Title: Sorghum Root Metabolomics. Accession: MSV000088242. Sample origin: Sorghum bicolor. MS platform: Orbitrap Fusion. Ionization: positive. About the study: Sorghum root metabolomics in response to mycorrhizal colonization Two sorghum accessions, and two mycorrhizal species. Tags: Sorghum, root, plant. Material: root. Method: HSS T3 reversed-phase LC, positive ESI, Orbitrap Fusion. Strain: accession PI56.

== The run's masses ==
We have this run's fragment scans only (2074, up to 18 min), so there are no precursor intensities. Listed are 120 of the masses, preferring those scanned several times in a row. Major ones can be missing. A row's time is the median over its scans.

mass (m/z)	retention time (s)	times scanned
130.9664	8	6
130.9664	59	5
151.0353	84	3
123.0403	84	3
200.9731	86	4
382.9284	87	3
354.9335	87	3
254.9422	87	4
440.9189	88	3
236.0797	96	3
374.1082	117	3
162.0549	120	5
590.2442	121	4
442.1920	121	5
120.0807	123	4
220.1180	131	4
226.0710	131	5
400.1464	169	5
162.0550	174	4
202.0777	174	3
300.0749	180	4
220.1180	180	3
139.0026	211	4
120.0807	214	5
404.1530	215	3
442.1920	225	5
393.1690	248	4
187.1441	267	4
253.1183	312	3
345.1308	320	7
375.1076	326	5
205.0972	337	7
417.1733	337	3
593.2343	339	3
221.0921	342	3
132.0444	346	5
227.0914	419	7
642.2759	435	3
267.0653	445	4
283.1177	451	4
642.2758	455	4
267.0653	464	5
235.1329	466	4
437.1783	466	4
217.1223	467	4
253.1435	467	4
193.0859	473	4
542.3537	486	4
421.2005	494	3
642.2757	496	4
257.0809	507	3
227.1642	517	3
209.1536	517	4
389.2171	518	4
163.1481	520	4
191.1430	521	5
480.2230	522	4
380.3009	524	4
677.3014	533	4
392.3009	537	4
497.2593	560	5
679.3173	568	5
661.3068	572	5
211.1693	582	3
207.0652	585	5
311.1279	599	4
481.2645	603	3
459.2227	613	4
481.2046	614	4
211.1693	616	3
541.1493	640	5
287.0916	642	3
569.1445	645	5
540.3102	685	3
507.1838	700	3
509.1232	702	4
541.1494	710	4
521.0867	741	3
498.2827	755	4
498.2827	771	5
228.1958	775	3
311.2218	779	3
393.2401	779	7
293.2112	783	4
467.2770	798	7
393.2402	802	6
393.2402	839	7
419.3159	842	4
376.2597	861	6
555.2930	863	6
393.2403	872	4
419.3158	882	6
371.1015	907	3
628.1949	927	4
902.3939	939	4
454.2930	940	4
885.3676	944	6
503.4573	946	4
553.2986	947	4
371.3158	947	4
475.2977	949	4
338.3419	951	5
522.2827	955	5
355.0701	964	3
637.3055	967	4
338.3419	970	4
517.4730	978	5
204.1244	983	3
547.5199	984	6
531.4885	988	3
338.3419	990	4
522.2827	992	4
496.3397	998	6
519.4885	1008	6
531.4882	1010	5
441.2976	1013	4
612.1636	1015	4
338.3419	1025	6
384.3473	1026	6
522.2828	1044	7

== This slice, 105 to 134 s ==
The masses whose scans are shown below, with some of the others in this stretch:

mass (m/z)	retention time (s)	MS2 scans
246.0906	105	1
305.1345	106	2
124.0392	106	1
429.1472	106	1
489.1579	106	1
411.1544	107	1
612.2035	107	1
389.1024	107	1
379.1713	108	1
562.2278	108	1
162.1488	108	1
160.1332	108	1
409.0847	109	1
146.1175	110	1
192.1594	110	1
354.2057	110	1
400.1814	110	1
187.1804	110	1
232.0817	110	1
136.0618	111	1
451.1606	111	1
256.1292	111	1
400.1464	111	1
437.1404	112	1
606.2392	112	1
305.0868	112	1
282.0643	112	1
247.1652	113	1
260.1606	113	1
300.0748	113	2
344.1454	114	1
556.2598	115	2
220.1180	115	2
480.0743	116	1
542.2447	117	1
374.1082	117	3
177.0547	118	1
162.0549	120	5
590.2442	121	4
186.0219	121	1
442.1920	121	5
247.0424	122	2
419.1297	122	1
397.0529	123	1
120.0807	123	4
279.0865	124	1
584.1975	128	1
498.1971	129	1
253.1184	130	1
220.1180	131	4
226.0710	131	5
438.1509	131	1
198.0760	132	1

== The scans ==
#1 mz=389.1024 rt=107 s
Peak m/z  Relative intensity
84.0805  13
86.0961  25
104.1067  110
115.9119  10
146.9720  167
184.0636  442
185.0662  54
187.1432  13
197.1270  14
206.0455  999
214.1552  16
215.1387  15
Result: Tentative composition C10H26N2NaO8S2+.
Peak assignments:
104.1067 C5H14NO+
184.0636 C5H14NO4S+
206.0455 C5H13NNaO4S+ (C5H13NO4S lost)

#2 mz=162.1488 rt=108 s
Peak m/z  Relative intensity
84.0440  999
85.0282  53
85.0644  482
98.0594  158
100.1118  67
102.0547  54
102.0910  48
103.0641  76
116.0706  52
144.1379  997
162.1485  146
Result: Tentative composition C8H20NO2+.
Chance of each structure:
2,4-dihydroxypentyl(trimethyl)azanium, CC(O)CC(O)C[N+](C)(C)C as [M]+: 6%
octanoate, CCCCCCCC(=O)O as [M+NH4]+: 4%
something else: 90%
Peak assignments:
85.0644 C5H9O+
100.1118 C6H14N+ (C2H6O2 lost)
102.0910 C5H12NO+ (C3H8O lost)
144.1379 C8H18NO+ (H2O lost)
162.1485 precursor

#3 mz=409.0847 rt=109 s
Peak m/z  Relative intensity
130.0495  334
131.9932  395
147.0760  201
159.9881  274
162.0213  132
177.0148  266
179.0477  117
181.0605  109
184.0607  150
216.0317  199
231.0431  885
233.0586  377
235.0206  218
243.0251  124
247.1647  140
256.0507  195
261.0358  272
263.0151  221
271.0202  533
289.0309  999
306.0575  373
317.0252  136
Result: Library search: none. Formula candidates: C13H21N4O7S2+, score 0.13. Fragments with one fitting formula: 147.0760 C5H11N2O3+, 130.0495 C5H8NO3+.

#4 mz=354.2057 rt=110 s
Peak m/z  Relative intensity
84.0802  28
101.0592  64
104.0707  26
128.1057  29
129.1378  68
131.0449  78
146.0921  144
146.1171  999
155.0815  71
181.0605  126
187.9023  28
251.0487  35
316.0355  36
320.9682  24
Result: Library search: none. Formula candidates: C14H32N3O5S+, score 0.73; C22H28NO3+, score 0.13. The first would be C14H31N3O5S as [M+H]+. Under C14H32N3O5S+: peaks explained: 181.0605 C8H9N2O3+, 155.0815 C7H11N2O2+, 146.1171 C7H16NO2+, 146.0921 C5H12N3O2+, 131.0449 C4H7N2O3+, 129.1378 C7H17N2+, 101.0592 C5H9O2+.

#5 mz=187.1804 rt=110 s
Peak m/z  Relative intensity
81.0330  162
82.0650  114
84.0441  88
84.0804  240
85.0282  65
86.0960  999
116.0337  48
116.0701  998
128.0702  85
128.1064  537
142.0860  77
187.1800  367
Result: Tentative composition C10H23N2O+.
Peak assignments:
81.0330 C5H5O+
82.0650 C5H8N+
84.0441 C4H6NO+
84.0804 C5H10N+ (C5H13NO lost)
86.0960 C5H12N+ (C5H11NO lost)
128.1064 C7H14NO+ (C3H9N lost)
187.1800 precursor

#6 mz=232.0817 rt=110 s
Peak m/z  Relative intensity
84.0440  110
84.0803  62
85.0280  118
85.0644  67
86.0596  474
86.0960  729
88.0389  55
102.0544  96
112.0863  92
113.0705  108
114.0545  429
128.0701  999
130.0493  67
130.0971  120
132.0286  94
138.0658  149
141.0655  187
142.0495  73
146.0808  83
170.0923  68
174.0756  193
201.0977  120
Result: Tentative composition C9H14NO6+. Class: Carboxylic acids and derivatives.
Peak assignments:
84.0440 C4H6NO+ (C5H8O5 lost)
84.0803 C5H10N+ (C4H4O6 lost)
85.0280 C4H5O2+ (C5H9NO4 lost)
85.0644 C5H9O+ (C4H5NO5 lost)
86.0596 C4H8NO+ (C5H6O5 lost)
86.0960 C5H12N+ (C4H2O6 lost)
88.0389 C3H6NO2+ (C6H8O4 lost)
102.0544 C4H8NO2+ (C5H6O4 lost)
114.0545 C5H8NO2+ (C4H6O4 lost)
128.0701 C6H10NO2+ (C3H4O4 lost)
130.0493 C5H8NO3+ (C4H6O3 lost)
132.0286 C4H6NO4+ (C5H8O2 lost)
142.0495 C6H8NO3+ (C3H6O3 lost)
146.0808 C6H12NO3+ (C3H2O3 lost)
174.0756 C7H12NO4+ (C2H2O2 lost)

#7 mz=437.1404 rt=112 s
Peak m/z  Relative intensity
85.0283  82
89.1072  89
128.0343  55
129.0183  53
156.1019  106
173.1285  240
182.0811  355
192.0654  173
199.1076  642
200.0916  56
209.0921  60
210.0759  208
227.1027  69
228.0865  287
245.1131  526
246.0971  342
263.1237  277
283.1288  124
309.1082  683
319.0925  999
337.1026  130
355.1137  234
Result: Ion formula C16H25N2O12+; adduct and structure open. Class: Carboxylic acids and derivatives.
Peak assignments:
85.0283 C4H5O2+
89.1072 C4H13N2+
128.0343 C5H6NO3+
129.0183 C5H5O4+
156.1019 C8H14NO2+
173.1285 C8H17N2O2+
182.0811 C9H12NO3+
192.0654 C10H10NO3+
199.1076 C9H15N2O3+
200.0916 C9H14NO4+
209.0921 C10H13N2O3+
210.0759 C10H12NO4+
227.1027 C10H15N2O4+
228.0865 C10H14NO5+
245.1131 C10H17N2O5+ (C6H8O7 lost)
246.0971 C10H16NO6+ (C6H9NO6 lost)
263.1237 C10H19N2O6+ (C6H6O6 lost)
283.1288 C13H19N2O5+ (C3H6O7 lost)
337.1026 C15H17N2O7+

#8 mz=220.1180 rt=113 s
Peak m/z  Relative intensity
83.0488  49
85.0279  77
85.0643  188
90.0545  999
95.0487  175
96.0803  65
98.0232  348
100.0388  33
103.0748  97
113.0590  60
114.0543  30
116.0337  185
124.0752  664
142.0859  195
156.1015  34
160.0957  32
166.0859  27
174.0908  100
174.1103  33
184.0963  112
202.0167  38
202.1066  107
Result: Ion formula C9H18NO5+; adduct and structure open.
Peak assignments:
83.0488 C5H7O+ (C4H11NO4 lost)
85.0279 C4H5O2+ (C5H13NO3 lost)
85.0643 C5H9O+ (C4H9NO4 lost)
90.0545 C3H8NO2+ (C6H10O3 lost)
95.0487 C6H7O+
96.0803 C6H10N+ (C3H8O5 lost)
98.0232 C4H4NO2+
103.0748 C5H11O2+ (C4H7NO3 lost)
113.0590 C6H9O2+ (C3H9NO3 lost)
116.0337 C4H6NO3+ (C5H12O2 lost)
124.0752 C7H10NO+
142.0859 C7H12NO2+ (C2H6O3 lost)
184.0963 C9H14NO3+ (2 H2O lost)
202.1066 C9H16NO4+ (H2O lost)

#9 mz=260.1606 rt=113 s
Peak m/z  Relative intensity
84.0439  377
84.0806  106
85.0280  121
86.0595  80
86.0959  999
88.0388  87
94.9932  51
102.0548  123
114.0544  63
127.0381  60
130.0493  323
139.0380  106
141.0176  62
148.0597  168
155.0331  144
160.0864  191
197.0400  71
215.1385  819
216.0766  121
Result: Ion C11H22N3O4+, likely [M+H]+ of C11H21N3O4; structure open.
Chance of each structure for C11H21N3O4 [M+H]+:
leucyl-glutamine, CC(C)CC(N)C(=O)NC(CCC(N)=O)C(=O)O: 9%
Isoleucyl-Gamma-glutamate, CCC(C)C(N)C(=O)NC(=O)CCC(N)C(=O)O: 3%
something else: 88%
Peak assignments:
84.0439 C4H6NO+ (C7H16N2O3 lost)
84.0806 C5H10N+ (C6H12N2O4 lost)
85.0280 C4H5O2+ (C7H17N3O2 lost)
86.0595 C4H8NO+ (C7H14N2O3 lost)
86.0959 C5H12N+ (C6H10N2O4 lost)
88.0388 C3H6NO2+ (C8H16N2O2 lost)
102.0548 C4H8NO2+ (C7H14N2O2 lost)
114.0544 C5H8NO2+ (C6H14N2O2 lost)
127.0381 C6H7O3+ (C5H15N3O lost)
130.0493 C5H8NO3+ (C6H14N2O lost)
139.0380 C7H7O3+
141.0176 C6H5O4+
148.0597 C5H10NO4+ (C6H12N2 lost)
160.0864 C9H10N3+
215.1385 C10H19N2O3+ (CH3NO lost)

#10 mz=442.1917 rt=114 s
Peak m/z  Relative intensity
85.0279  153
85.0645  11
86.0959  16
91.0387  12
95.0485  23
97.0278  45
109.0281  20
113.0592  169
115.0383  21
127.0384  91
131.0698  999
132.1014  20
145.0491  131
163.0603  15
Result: Ion C17H32NO12+, likely [M+NH4]+ of C17H28O12; structure open.
Peak assignments:
85.0279 C4H5O2+
97.0278 C5H5O2+
113.0592 C6H9O2+
127.0384 C6H7O3+
131.0698 C6H11O3+
145.0491 C6H9O4+

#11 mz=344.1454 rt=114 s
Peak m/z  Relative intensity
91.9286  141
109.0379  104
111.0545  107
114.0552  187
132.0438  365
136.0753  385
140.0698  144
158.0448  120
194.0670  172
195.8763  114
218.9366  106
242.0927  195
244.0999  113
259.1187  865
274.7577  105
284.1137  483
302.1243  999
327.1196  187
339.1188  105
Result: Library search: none. No formula scored well. Fragments with one fitting formula: 140.0698 C7H10NO2+, 136.0753 C8H10NO+, 111.0545 C5H7N2O+.

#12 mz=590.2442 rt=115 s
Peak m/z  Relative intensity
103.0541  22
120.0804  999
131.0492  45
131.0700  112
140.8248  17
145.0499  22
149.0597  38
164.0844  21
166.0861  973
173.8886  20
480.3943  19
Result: Ion formula C26H40NO14+; adduct and structure open.
Peak assignments:
120.0804 C8H10N+
131.0492 C9H7O+
131.0700 C6H11O3+
166.0861 C9H12NO2+

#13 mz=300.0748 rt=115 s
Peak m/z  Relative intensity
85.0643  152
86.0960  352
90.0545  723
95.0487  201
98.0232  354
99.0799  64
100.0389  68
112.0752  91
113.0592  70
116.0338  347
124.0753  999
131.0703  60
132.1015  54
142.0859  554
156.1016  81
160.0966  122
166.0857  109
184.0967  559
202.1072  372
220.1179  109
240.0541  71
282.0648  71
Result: Ion C9H18NO8S+, likely [M+H]+ of C9H17NO8S; structure open. Class: Carboxylic acids and derivatives.
Chance of each structure for C9H17NO8S [M+H]+:
CC(C)(COS(=O)(=O)O)C(O)C(=O)NCCC(=O)O (in silico): 14%
CC(C)(CO)C(OS(=O)(=O)O)C(=O)NCCC(=O)O (in silico): 4%
CC(C)(CO)C(O)C(=O)NCCC(=O)OS(=O)(=O)O: 3%
something else: 79%
Peak assignments:
85.0643 C5H9O+
86.0960 C5H12N+
90.0545 C3H8NO2+
95.0487 C6H7O+
98.0232 C4H4NO2+
99.0799 C6H11O+
100.0389 C4H6NO2+
112.0752 C6H10NO+ (C3H8O7S lost)
113.0592 C6H9O2+ (C3H9NO6S lost)
116.0338 C4H6NO3+ (C5H12O5S lost)
124.0753 C7H10NO+
131.0703 C6H11O3+ (C3H7NO5S lost)
132.1015 C6H14NO2+ (C3H4O6S lost)
142.0859 C7H12NO2+ (C2H6O6S lost)
156.1016 C8H14NO2+ (CH4O6S lost)
160.0966 C7H14NO3+ (C2H4O5S lost)
202.1072 C9H16NO4+ (H2O4S lost)
220.1179 C9H18NO5+ (SO3 lost)

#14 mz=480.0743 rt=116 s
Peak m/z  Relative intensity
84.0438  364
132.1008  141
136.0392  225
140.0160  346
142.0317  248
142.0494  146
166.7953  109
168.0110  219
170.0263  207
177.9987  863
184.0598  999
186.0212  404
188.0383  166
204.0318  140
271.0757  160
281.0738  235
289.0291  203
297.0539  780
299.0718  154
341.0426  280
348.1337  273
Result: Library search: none. Formula candidates: C16H22N3O10S2+, score 0.56. Under C16H22N3O10S2+: assigned ions: 341.0426 C13H13N2O7S+, 297.0539 C12H13N2O5S+, 289.0291 C9H9N2O9+, 271.0757 C7H15N2O9+, 204.0318 C7H10NO4S+, 186.0212 C7H8NO3S+, 184.0598 C8H10NO4+, 177.9987 C5H8NO2S2+, 170.0263 C7H8NO2S+, 168.0110 C7H6NO2S+, 142.0494 C6H8NO3+, 142.0317 C6H8NOS+, 140.0160 C6H6NOS+, 136.0392 C7H6NO2+, 132.1008 C6H14NO2+, 84.0438 C4H6NO+.

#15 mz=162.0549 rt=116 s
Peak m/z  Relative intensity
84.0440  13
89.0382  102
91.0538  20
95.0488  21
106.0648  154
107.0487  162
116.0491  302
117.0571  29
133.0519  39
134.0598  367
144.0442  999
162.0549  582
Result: Ion formula C9H8NO2+; adduct and structure open.
Peak assignments:
89.0382 C7H5+ (C2H3NO2 lost)
106.0648 C7H8N+ (C2O2 lost)
107.0487 C7H7O+ (C2HNO lost)
116.0491 C8H6N+ (CH2O2 lost)
134.0598 C8H8NO+ (CO lost)
144.0442 C9H6NO+ (H2O lost)
162.0549 precursor

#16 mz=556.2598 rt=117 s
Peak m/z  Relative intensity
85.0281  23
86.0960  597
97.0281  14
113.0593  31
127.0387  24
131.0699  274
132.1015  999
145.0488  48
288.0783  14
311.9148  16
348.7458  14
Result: Tentative composition C23H42NO14+.
Peak assignments:
86.0960 C5H12N+
131.0699 C6H11O3+
132.1015 C6H14NO2+
145.0488 C6H9O4+

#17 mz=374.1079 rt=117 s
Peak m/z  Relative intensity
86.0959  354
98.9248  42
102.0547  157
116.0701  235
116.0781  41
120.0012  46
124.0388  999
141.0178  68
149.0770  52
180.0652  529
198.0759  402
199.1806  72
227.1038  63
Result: Ion C15H20NO10+, likely [M+H]+ of C15H19NO10; structure open.
Chance of each structure for C15H19NO10 [M+H]+:
O=C(OCC(O)COC1OC(C(=O)O)C(O)C(O)C1O)c1cccnc1 (in silico): 7%
O=C(OCC(CO)OC1OC(C(=O)O)C(O)C(O)C1O)c1cccnc1 (in silico): 4%
something else: 89%
Peak assignments:
86.0959 C5H12N+
102.0547 C4H8NO2+
116.0701 C5H10NO2+
124.0388 C6H6NO2+
141.0178 C6H5O4+
180.0652 C9H10NO3+ (C6H10O7 lost)
198.0759 C9H12NO4+ (C6H8O6 lost)

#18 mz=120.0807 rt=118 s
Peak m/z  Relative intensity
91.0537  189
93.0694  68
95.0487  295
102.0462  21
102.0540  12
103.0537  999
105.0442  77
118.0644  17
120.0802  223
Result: Ion formula C8H10N+; adduct and structure open.
Peak assignments:
91.0537 C7H7+ (CH3N lost)
93.0694 C7H9+ (HCN lost)
103.0537 C8H7+ (NH3 lost)
120.0802 precursor

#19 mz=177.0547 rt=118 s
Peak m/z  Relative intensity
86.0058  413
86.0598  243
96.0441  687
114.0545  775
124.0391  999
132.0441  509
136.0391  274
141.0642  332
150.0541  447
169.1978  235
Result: Ion formula C10H9O3+; adduct and structure open. May be an in-source fragment. Some main peaks are unassigned, so the spectrum may be mixed.

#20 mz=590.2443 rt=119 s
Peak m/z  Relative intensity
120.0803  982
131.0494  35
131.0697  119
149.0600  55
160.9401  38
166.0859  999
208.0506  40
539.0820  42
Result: Ion C26H40NO14+, likely [M+H]+ of C26H39NO14; structure open. Class: Carboxylic acids and derivatives.
Peak assignments:
120.0803 C8H10N+
131.0697 C6H11O3+
149.0600 C9H9O2+
166.0859 C9H12NO2+

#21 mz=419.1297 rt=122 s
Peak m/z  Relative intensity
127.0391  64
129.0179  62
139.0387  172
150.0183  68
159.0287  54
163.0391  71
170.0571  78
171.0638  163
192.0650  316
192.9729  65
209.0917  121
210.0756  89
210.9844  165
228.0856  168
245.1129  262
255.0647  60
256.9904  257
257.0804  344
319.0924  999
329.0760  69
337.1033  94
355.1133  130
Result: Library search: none. No formula scored well. Losses from the precursor: CH2O2 + H2O to 355.1133. Fragments with one fitting formula: 159.0287 C6H7O5+, 139.0387 C7H7O3+, 129.0179 C5H5O4+.

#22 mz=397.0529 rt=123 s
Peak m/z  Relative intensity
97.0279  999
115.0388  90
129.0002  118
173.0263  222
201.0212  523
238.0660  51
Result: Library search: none. Formula candidates: C16H17N2O6S2+, score 0.14. Fragments with one fitting formula: 115.0388 C5H7O3+, 97.0279 C5H5O2+.

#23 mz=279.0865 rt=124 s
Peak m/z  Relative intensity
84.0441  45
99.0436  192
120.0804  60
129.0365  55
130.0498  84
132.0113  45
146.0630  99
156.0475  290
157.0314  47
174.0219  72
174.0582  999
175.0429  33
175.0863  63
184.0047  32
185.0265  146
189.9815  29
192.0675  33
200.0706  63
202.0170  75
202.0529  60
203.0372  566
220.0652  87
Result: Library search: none. No formula scored well. Fragments with one fitting formula: 130.0498 C5H8NO3+, 120.0804 C8H10N+, 99.0436 C5H7O2+.

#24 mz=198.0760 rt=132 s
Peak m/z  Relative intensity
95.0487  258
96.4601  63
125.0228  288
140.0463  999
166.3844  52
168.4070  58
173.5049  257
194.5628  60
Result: Ion formula C9H12NO4+; adduct and structure open.
Peak assignments:
95.0487 C6H7O+ (C3H5NO3 lost)
125.0228 C6H5O3+ (C3H7NO lost)
140.0463 C7H8O3+•

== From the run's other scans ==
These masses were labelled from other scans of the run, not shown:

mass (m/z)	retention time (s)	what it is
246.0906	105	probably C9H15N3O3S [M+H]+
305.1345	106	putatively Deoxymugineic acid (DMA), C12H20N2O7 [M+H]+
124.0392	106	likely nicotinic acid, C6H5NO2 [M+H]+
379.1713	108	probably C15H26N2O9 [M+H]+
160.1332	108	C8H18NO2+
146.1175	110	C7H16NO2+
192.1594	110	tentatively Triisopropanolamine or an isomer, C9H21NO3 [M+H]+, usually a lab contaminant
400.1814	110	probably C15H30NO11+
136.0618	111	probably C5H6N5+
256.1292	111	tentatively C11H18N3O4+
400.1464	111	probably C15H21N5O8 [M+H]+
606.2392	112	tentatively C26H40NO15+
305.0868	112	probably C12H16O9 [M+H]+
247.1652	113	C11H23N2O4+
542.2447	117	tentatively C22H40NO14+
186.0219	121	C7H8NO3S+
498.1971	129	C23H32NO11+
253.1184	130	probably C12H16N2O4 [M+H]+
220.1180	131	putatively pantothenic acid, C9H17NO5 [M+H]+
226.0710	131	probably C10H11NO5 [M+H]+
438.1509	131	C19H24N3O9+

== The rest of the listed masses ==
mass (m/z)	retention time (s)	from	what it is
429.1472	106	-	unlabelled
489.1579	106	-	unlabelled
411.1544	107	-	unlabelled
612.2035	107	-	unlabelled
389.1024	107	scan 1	tentatively C10H26N2NaO8S2+
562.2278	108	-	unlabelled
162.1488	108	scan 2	tentatively C8H20NO2+
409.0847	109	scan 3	unlabelled
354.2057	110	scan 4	unlabelled
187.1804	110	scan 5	tentatively C10H23N2O+
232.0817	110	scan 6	tentatively C9H14NO6+
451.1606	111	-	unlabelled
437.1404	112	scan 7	C16H25N2O12+
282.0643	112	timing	probably [M+H-H2O]+ of the molecule that gives 300.0748 (C9H17NO8S)
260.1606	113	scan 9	probably C11H21N3O4 [M+H]+
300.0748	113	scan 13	probably C9H17NO8S [M+H]+
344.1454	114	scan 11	unlabelled
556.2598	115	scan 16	tentatively C23H42NO14+
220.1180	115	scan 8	C9H18NO5+
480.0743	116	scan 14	unlabelled
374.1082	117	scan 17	probably C15H19NO10 [M+H]+
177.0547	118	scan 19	probably C10H9O3+ (the spectrum may be mixed)
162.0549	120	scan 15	C9H8NO2+
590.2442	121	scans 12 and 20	probably C26H39NO14 [M+H]+
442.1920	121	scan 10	probably C17H28O12 [M+NH4]+
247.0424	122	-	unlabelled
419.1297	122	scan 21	unlabelled
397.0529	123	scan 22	unlabelled
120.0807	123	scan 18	C8H10N+
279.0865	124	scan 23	unlabelled
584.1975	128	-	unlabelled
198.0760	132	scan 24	C9H12NO4+

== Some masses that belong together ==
- At 113 s, 2 masses probably come from one molecule, C9H17NO8S: 300.0748 [M+H]+ and 282.0643 [M+H-H2O]+.